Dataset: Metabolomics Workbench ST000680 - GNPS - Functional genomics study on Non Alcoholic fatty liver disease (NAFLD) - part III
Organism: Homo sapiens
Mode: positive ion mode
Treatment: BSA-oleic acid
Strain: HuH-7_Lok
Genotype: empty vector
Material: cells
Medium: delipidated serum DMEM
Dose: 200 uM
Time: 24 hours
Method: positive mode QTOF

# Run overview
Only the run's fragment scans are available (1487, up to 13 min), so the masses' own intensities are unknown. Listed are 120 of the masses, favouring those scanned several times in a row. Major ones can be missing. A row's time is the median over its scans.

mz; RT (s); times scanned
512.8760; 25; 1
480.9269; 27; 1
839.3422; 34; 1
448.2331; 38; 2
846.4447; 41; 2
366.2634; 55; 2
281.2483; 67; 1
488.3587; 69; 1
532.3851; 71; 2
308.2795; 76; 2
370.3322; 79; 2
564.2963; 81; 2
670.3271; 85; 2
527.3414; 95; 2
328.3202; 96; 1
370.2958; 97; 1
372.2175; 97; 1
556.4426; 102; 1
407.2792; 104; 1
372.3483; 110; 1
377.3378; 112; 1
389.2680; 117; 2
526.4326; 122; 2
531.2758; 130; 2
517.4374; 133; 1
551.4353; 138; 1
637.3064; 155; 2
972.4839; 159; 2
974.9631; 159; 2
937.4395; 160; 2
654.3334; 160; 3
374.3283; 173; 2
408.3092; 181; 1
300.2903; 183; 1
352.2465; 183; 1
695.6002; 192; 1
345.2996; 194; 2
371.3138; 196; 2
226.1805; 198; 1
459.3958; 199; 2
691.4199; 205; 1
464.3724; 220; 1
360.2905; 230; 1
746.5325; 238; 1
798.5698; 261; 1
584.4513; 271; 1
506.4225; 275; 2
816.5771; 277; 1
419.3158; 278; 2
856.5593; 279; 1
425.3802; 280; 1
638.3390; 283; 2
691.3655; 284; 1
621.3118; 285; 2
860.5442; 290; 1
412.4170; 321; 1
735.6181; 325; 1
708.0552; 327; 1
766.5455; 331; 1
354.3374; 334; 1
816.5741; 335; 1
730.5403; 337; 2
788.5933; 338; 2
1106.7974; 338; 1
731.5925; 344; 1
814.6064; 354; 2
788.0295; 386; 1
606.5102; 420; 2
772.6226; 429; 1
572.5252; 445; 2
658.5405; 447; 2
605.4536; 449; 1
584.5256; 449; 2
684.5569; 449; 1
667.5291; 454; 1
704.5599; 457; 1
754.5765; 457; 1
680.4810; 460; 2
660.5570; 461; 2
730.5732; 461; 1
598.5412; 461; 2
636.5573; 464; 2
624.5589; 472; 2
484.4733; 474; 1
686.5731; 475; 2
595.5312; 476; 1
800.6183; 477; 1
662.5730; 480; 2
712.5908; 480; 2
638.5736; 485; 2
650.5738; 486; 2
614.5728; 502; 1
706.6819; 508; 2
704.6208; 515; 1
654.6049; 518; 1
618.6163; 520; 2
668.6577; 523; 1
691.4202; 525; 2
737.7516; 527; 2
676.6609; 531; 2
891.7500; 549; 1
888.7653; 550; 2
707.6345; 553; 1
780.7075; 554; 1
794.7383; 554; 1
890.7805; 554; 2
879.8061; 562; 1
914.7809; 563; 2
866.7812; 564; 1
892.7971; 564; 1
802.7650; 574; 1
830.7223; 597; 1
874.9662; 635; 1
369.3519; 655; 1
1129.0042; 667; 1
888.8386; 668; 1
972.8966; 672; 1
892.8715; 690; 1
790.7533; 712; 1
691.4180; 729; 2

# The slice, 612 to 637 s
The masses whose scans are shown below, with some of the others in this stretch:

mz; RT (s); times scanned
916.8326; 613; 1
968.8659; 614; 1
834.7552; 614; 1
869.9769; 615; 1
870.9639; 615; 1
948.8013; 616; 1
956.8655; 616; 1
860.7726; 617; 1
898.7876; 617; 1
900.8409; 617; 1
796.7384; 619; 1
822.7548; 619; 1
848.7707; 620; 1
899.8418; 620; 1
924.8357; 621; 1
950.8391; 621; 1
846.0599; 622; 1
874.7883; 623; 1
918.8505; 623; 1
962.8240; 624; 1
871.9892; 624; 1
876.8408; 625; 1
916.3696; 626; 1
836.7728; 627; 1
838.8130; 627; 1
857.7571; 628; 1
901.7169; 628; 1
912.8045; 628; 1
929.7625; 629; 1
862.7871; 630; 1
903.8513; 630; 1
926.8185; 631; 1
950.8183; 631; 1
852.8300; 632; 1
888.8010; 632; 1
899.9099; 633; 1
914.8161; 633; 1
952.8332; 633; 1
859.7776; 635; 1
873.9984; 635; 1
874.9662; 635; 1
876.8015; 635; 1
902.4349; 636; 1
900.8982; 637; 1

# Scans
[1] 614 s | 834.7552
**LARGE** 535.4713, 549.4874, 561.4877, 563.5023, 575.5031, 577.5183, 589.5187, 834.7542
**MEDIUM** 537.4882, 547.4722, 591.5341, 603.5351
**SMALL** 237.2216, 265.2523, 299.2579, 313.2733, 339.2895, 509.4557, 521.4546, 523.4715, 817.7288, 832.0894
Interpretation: Lipid: TG 49:2 (C52H96O6, [M+NH4]+).
Fragment ions:
  339.2895 C21H39O3+
  509.4557 C32H61O4+
  523.4715 C33H63O4+
  535.4713 C34H63O4+
  537.4882 C34H65O4+
  547.4722 C35H63O4+
  549.4874 C35H65O4+
  561.4877 C36H65O4+
  563.5023 C36H67O4+
  575.5031 C37H67O4+
  577.5183 C37H69O4+
  589.5187 C38H69O4+
  591.5341 C38H71O4+
  603.5351 C39H71O4+
  817.7288 C52H97O6+
  834.7542 C52H100NO6+ precursor

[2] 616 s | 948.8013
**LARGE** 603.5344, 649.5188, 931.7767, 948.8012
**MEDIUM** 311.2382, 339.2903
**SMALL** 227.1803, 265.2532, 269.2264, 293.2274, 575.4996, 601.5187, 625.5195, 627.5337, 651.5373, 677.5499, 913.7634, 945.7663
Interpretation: triacylglycerol; TG 58:8; C61H102O6; [M+NH4]+.
Fragment ions:
  265.2532 C18H33O+
  293.2274 C22H29+
  311.2382 C22H31O+
  339.2903 C21H39O3+
  575.4996 C37H67O4+
  601.5187 C39H69O4+
  603.5344 C39H71O4+
  625.5195 C41H69O4+
  627.5337 C41H71O4+
  649.5188 C43H69O4+
  651.5373 C43H71O4+
  931.7767 C61H103O6+
  948.8012 C61H106NO6+ precursor

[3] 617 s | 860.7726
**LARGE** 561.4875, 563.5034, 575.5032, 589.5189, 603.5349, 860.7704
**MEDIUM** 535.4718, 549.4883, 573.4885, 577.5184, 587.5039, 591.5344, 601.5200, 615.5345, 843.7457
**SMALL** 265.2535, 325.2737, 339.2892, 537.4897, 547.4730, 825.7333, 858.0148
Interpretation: [M+NH4]+ of TG 51:3, C54H98O6 (rule-based lipid annotation). Only the total of carbons and double bonds is known.
Fragment ions:
  339.2892 C21H39O3+
  535.4718 C34H63O4+
  547.4730 C35H63O4+
  549.4883 C35H65O4+
  561.4875 C36H65O4+
  563.5034 C36H67O4+
  573.4885 C37H65O4+
  575.5032 C37H67O4+
  577.5184 C37H69O4+
  587.5039 C38H67O4+
  589.5189 C38H69O4+
  591.5344 C38H71O4+
  601.5200 C39H69O4+
  603.5349 C39H71O4+
  615.5345 C40H71O4+
  843.7457 C54H99O6+
  860.7704 C54H102NO6+ precursor

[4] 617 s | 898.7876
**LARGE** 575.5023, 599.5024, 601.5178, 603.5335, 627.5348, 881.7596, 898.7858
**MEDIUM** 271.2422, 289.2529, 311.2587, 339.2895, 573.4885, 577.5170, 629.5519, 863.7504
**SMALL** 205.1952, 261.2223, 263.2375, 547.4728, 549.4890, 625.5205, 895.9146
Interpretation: Level 3: TG 54:5 | C57H100O6 | [M+NH4]+.
Fragment ions:
  205.1952 C15H25+
  261.2223 C18H29O+
  263.2375 C18H31O+
  271.2422 C20H31+
  289.2529 C20H33O+
  311.2587 C19H35O3+
  339.2895 C21H39O3+
  547.4728 C35H63O4+
  549.4890 C35H65O4+
  573.4885 C37H65O4+
  575.5023 C37H67O4+
  577.5170 C37H69O4+
  599.5024 C39H67O4+
  601.5178 C39H69O4+
  603.5335 C39H71O4+
  625.5205 C41H69O4+
  627.5348 C41H71O4+
  629.5519 C41H73O4+
  863.7504 C57H99O5+
  881.7596 C57H101O6+
  898.7858 C57H104NO6+ precursor

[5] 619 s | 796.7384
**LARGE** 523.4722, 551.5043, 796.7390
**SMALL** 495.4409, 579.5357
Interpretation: triacylglycerol; TG 46:0; C49H94O6; [M+NH4]+.
Fragment ions:
  495.4409 C31H59O4+
  523.4722 C33H63O4+
  551.5043 C35H67O4+
  579.5357 C37H71O4+
  796.7390 C49H98NO6+ precursor

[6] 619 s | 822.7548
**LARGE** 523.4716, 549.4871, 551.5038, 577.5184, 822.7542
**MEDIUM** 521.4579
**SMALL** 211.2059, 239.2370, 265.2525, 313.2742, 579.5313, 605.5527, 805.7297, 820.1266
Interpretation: Lipid: TG 48:1 (C51H96O6, [M+NH4]+). Sum composition; the individual chains are not resolved.
Fragment ions:
  313.2742 C19H37O3+
  521.4579 C33H61O4+
  523.4716 C33H63O4+
  549.4871 C35H65O4+
  551.5038 C35H67O4+
  577.5184 C37H69O4+
  605.5527 C39H73O4+
  805.7297 C51H97O6+
  822.7542 C51H100NO6+ precursor

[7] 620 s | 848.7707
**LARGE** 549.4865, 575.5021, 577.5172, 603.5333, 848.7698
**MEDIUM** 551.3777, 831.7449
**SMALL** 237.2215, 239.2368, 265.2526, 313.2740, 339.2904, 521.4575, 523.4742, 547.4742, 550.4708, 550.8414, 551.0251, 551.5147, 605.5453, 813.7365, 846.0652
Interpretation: Level 3: TG 50:2 | C53H98O6 | [M+NH4]+.
Fragment ions:
  265.2526 C18H33O+
  313.2740 C19H37O3+
  339.2904 C21H39O3+
  547.4742 C35H63O4+
  549.4865 C35H65O4+
  575.5021 C37H67O4+
  577.5172 C37H69O4+
  603.5333 C39H71O4+
  831.7449 C53H99O6+
  848.7698 C53H102NO6+ precursor

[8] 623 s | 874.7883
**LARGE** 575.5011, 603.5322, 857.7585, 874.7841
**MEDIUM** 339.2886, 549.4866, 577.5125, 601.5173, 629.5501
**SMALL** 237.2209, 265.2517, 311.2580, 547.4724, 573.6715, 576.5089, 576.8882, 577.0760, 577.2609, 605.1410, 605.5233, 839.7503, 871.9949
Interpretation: Level 3: TG 52:3 | C55H100O6 | [M+NH4]+. Sum composition; the individual chains are not resolved.
Fragment ions:
  237.2209 C16H29O+
  265.2517 C18H33O+
  339.2886 C21H39O3+
  549.4866 C35H65O4+
  575.5011 C37H67O4+
  601.5173 C39H69O4+
  603.5322 C39H71O4+
  629.5501 C41H73O4+
  839.7503 C55H99O5+
  857.7585 C55H101O6+
  874.7841 C55H104NO6+ precursor

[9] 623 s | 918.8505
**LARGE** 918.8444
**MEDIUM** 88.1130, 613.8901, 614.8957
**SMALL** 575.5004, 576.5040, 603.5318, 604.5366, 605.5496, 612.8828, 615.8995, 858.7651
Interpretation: Best ion formula, uncertain: C58H112NO6+.

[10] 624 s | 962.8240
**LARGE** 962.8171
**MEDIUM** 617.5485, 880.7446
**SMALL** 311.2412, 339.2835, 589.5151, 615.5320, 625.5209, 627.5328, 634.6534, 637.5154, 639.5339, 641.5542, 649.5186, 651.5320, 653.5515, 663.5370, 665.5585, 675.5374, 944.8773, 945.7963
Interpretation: C62H108NO6+; most likely C62H104O6 as [M+NH4]+. No structure assigned. Estimated probability 0.95.
Fragment ions:
  589.5151 C38H69O4+
  615.5320 C40H71O4+
  617.5485 C40H73O4+
  625.5209 C41H69O4+
  627.5328 C41H71O4+
  634.6534 C42H84NO2+
  637.5154 C42H69O4+
  639.5339 C42H71O4+
  641.5542 C45H71NO+•
  649.5186 C43H69O4+
  651.5320 C43H71O4+
  653.5515 C43H73O4+
  663.5370 C44H71O4+
  675.5374 C45H71O4+
  962.8171 C62H108NO6+ precursor

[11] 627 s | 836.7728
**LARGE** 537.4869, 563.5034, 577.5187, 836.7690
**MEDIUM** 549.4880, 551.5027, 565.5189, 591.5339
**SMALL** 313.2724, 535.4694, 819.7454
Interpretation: triacylglycerol; TG 49:1; C52H98O6; [M+NH4]+.
Fragment ions:
  535.4694 C34H63O4+
  537.4869 C34H65O4+
  549.4880 C35H65O4+
  551.5027 C35H67O4+
  563.5034 C36H67O4+
  565.5189 C36H69O4+
  577.5187 C37H69O4+
  591.5339 C38H71O4+
  836.7690 C52H102NO6+ precursor

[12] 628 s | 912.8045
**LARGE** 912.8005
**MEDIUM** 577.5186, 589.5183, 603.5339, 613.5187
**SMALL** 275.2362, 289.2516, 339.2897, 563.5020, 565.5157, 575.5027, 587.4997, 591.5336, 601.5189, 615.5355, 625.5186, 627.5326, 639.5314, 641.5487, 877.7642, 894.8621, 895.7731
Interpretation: [M+NH4]+ of TG 55:5, C58H102O6 (rule-based lipid annotation). Sum composition; the individual chains are not resolved.
Fragment ions:
  275.2362 C19H31O+
  289.2516 C20H33O+
  339.2897 C21H39O3+
  563.5020 C36H67O4+
  565.5157 C36H69O4+
  575.5027 C37H67O4+
  577.5186 C37H69O4+
  587.4997 C38H67O4+
  589.5183 C38H69O4+
  591.5336 C38H71O4+
  601.5189 C39H69O4+
  603.5339 C39H71O4+
  613.5187 C40H69O4+
  615.5355 C40H71O4+
  625.5186 C41H69O4+
  627.5326 C41H71O4+
  639.5314 C42H71O4+
  641.5487 C42H73O4+
  877.7642 C58H101O5+
  895.7731 C58H103O6+
  912.8005 C58H106NO6+ precursor

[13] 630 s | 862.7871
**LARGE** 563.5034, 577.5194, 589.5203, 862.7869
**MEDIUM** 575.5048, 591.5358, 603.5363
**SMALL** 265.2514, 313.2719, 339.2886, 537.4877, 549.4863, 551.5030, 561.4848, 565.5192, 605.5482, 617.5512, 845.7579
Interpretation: [M+NH4]+ of TG 51:2, C54H100O6 (rule-based lipid annotation). Sum composition; the individual chains are not resolved.
Fragment ions:
  537.4877 C34H65O4+
  549.4863 C35H65O4+
  551.5030 C35H67O4+
  561.4848 C36H65O4+
  563.5034 C36H67O4+
  565.5192 C36H69O4+
  575.5048 C37H67O4+
  577.5194 C37H69O4+
  589.5203 C38H69O4+
  591.5358 C38H71O4+
  603.5363 C39H71O4+
  845.7579 C54H101O6+
  862.7869 C54H104NO6+ precursor

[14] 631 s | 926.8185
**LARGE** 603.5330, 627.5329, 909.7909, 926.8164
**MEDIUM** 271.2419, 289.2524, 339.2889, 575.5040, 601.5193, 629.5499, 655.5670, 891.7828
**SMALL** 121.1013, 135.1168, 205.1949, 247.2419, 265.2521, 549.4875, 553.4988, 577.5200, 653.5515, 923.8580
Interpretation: [M+NH4]+ of TG 56:5, C59H104O6 (rule-based lipid annotation). Only the total of carbons and double bonds is known.
Fragment ions:
  205.1949 C15H25+
  265.2521 C18H33O+
  271.2419 C20H31+
  289.2524 C20H33O+
  339.2889 C21H39O3+
  575.5040 C37H67O4+
  577.5200 C37H69O4+
  601.5193 C39H69O4+
  603.5330 C39H71O4+
  627.5329 C41H71O4+
  629.5499 C41H73O4+
  653.5515 C43H73O4+
  655.5670 C43H75O4+
  891.7828 C59H103O5+
  909.7909 C59H105O6+
  926.8164 C59H108NO6+ precursor

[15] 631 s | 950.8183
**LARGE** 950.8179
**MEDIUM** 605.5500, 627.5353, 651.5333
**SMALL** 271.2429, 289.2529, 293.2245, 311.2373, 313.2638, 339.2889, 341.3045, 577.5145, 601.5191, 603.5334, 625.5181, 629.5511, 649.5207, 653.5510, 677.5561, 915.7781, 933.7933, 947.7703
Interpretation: Level 3: TG 58:7 | C61H104O6 | [M+NH4]+.
Fragment ions:
  271.2429 C20H31+
  289.2529 C20H33O+
  311.2373 C22H31O+
  339.2889 C21H39O3+
  341.3045 C21H41O3+
  601.5191 C39H69O4+
  603.5334 C39H71O4+
  605.5500 C39H73O4+
  627.5353 C41H71O4+
  629.5511 C41H73O4+
  649.5207 C43H69O4+
  651.5333 C43H71O4+
  933.7933 C61H105O6+
  950.8179 C61H108NO6+ precursor

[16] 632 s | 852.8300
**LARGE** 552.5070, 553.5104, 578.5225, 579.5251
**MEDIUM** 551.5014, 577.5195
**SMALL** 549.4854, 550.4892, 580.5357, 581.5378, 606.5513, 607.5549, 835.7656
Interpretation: Best ion formula, uncertain: C54H108NO5+. The selected precursor is its M+2 isotope peak.

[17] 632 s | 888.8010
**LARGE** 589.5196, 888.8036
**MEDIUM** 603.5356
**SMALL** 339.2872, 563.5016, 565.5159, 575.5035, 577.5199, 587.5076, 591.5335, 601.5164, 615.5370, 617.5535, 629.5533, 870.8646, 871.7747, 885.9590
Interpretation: Level 3: TG 53:3 | C56H102O6 | [M+NH4]+.
Fragment ions:
  563.5016 C36H67O4+
  565.5159 C36H69O4+
  575.5035 C37H67O4+
  577.5199 C37H69O4+
  589.5196 C38H69O4+
  591.5335 C38H71O4+
  601.5164 C39H69O4+
  603.5356 C39H71O4+
  615.5370 C40H71O4+
  617.5535 C40H73O4+
  629.5533 C41H73O4+
  871.7747 C56H103O6+
  888.8036 C56H106NO6+ precursor

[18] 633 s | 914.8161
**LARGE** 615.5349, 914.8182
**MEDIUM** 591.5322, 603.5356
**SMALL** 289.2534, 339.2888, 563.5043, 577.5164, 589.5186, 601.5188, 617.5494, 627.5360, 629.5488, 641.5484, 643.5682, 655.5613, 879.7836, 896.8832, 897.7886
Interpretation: Lipid: TG 55:4 (C58H104O6, [M+NH4]+). Only the total of carbons and double bonds is known.
Fragment ions:
  339.2888 C21H39O3+
  563.5043 C36H67O4+
  577.5164 C37H69O4+
  589.5186 C38H69O4+
  591.5322 C38H71O4+
  601.5188 C39H69O4+
  603.5356 C39H71O4+
  615.5349 C40H71O4+
  617.5494 C40H73O4+
  627.5360 C41H71O4+
  629.5488 C41H73O4+
  641.5484 C42H73O4+
  879.7836 C58H103O5+
  897.7886 C58H105O6+
  914.8182 C58H108NO6+ precursor

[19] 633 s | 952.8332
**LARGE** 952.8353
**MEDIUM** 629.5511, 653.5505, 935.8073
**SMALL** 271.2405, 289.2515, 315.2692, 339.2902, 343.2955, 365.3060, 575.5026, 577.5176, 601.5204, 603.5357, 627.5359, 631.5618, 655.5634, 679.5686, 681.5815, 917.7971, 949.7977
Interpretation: Level 3: TG 58:6 | C61H106O6 | [M+NH4]+.
Fragment ions:
  289.2515 C20H33O+
  339.2902 C21H39O3+
  365.3060 C23H41O3+
  575.5026 C37H67O4+
  577.5176 C37H69O4+
  601.5204 C39H69O4+
  603.5357 C39H71O4+
  627.5359 C41H71O4+
  629.5511 C41H73O4+
  631.5618 C41H75O4+
  653.5505 C43H73O4+
  655.5634 C43H75O4+
  679.5686 C45H75O4+
  681.5815 C45H77O4+
  917.7971 C61H105O5+
  935.8073 C61H107O6+
  952.8353 C61H110NO6+ precursor

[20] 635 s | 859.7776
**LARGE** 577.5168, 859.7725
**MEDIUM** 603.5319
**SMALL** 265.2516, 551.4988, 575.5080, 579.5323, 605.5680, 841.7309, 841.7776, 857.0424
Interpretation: C55H103O6+; most likely C55H102O6 as [M+H]+. No structure assigned. Estimated probability 0.98.
Fragment ions:
  577.5168 C37H69O4+
  603.5319 C39H71O4+
  859.7725 C55H103O6+ precursor

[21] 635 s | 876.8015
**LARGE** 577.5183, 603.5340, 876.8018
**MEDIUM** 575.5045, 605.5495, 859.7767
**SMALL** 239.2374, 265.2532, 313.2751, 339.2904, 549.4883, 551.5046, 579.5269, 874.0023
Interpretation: Appears at about the same time as scan 20, and together they fit one molecule, C55H102O6, as [M+H]+ there and [M+NH4]+ here. [M+NH4]+ of TG 52:2, C55H102O6 (rule-based lipid annotation).
Fragment ions:
  265.2532 C18H33O+
  551.5046 C35H67O4+
  575.5045 C37H67O4+
  577.5183 C37H69O4+
  603.5340 C39H71O4+
  605.5495 C39H73O4+
  859.7767 C55H103O6+
  876.8018 C55H106NO6+ precursor

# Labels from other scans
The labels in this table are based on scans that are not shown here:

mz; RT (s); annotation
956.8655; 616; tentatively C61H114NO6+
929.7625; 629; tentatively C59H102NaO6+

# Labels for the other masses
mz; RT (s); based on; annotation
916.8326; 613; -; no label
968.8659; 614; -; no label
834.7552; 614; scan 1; TG 49:2, C52H96O6 [M+NH4]+
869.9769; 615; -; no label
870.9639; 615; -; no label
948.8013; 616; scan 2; TG 58:8, C61H102O6 [M+NH4]+
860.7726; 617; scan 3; TG 51:3, C54H98O6 [M+NH4]+
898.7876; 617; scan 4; TG 54:5, C57H100O6 [M+NH4]+
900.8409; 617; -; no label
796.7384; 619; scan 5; TG 46:0, C49H94O6 [M+NH4]+
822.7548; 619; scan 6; TG 48:1, C51H96O6 [M+NH4]+
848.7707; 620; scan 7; TG 50:2, C53H98O6 [M+NH4]+
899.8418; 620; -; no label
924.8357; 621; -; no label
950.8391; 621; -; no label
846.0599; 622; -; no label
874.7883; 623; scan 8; TG 52:3, C55H100O6 [M+NH4]+
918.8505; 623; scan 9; tentatively C58H112NO6+
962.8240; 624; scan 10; probably C62H104O6 [M+NH4]+
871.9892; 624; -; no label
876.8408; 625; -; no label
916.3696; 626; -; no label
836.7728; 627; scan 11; TG 49:1, C52H98O6 [M+NH4]+
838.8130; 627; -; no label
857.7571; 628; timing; probably [M+H]+ of the molecule that gives 874.7883 (TG 52:3)
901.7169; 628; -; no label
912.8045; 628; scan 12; TG 55:5, C58H102O6 [M+NH4]+
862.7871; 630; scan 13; TG 51:2, C54H100O6 [M+NH4]+
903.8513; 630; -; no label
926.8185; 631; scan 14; TG 56:5, C59H104O6 [M+NH4]+
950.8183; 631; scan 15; TG 58:7, C61H104O6 [M+NH4]+
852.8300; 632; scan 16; perhaps an isotope peak of C54H108NO5+
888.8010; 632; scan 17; TG 53:3, C56H102O6 [M+NH4]+
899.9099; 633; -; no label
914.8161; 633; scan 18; TG 55:4, C58H104O6 [M+NH4]+
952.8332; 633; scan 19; TG 58:6, C61H106O6 [M+NH4]+
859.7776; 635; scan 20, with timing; probably [M+H]+ of the molecule that gives 876.8015 (TG 52:2)
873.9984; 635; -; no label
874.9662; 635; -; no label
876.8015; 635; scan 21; TG 52:2, C55H102O6 [M+NH4]+
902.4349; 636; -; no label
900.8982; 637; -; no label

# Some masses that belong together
- At 623 s, 2 masses probably come from one molecule, TG 52:3 (C55H100O6): 874.7883 [M+NH4]+ and 857.7571 [M+H]+.
- At 635 s, 2 masses probably come from one molecule, TG 52:2 (C55H102O6): 876.8015 [M+NH4]+ and 859.7776 [M+H]+.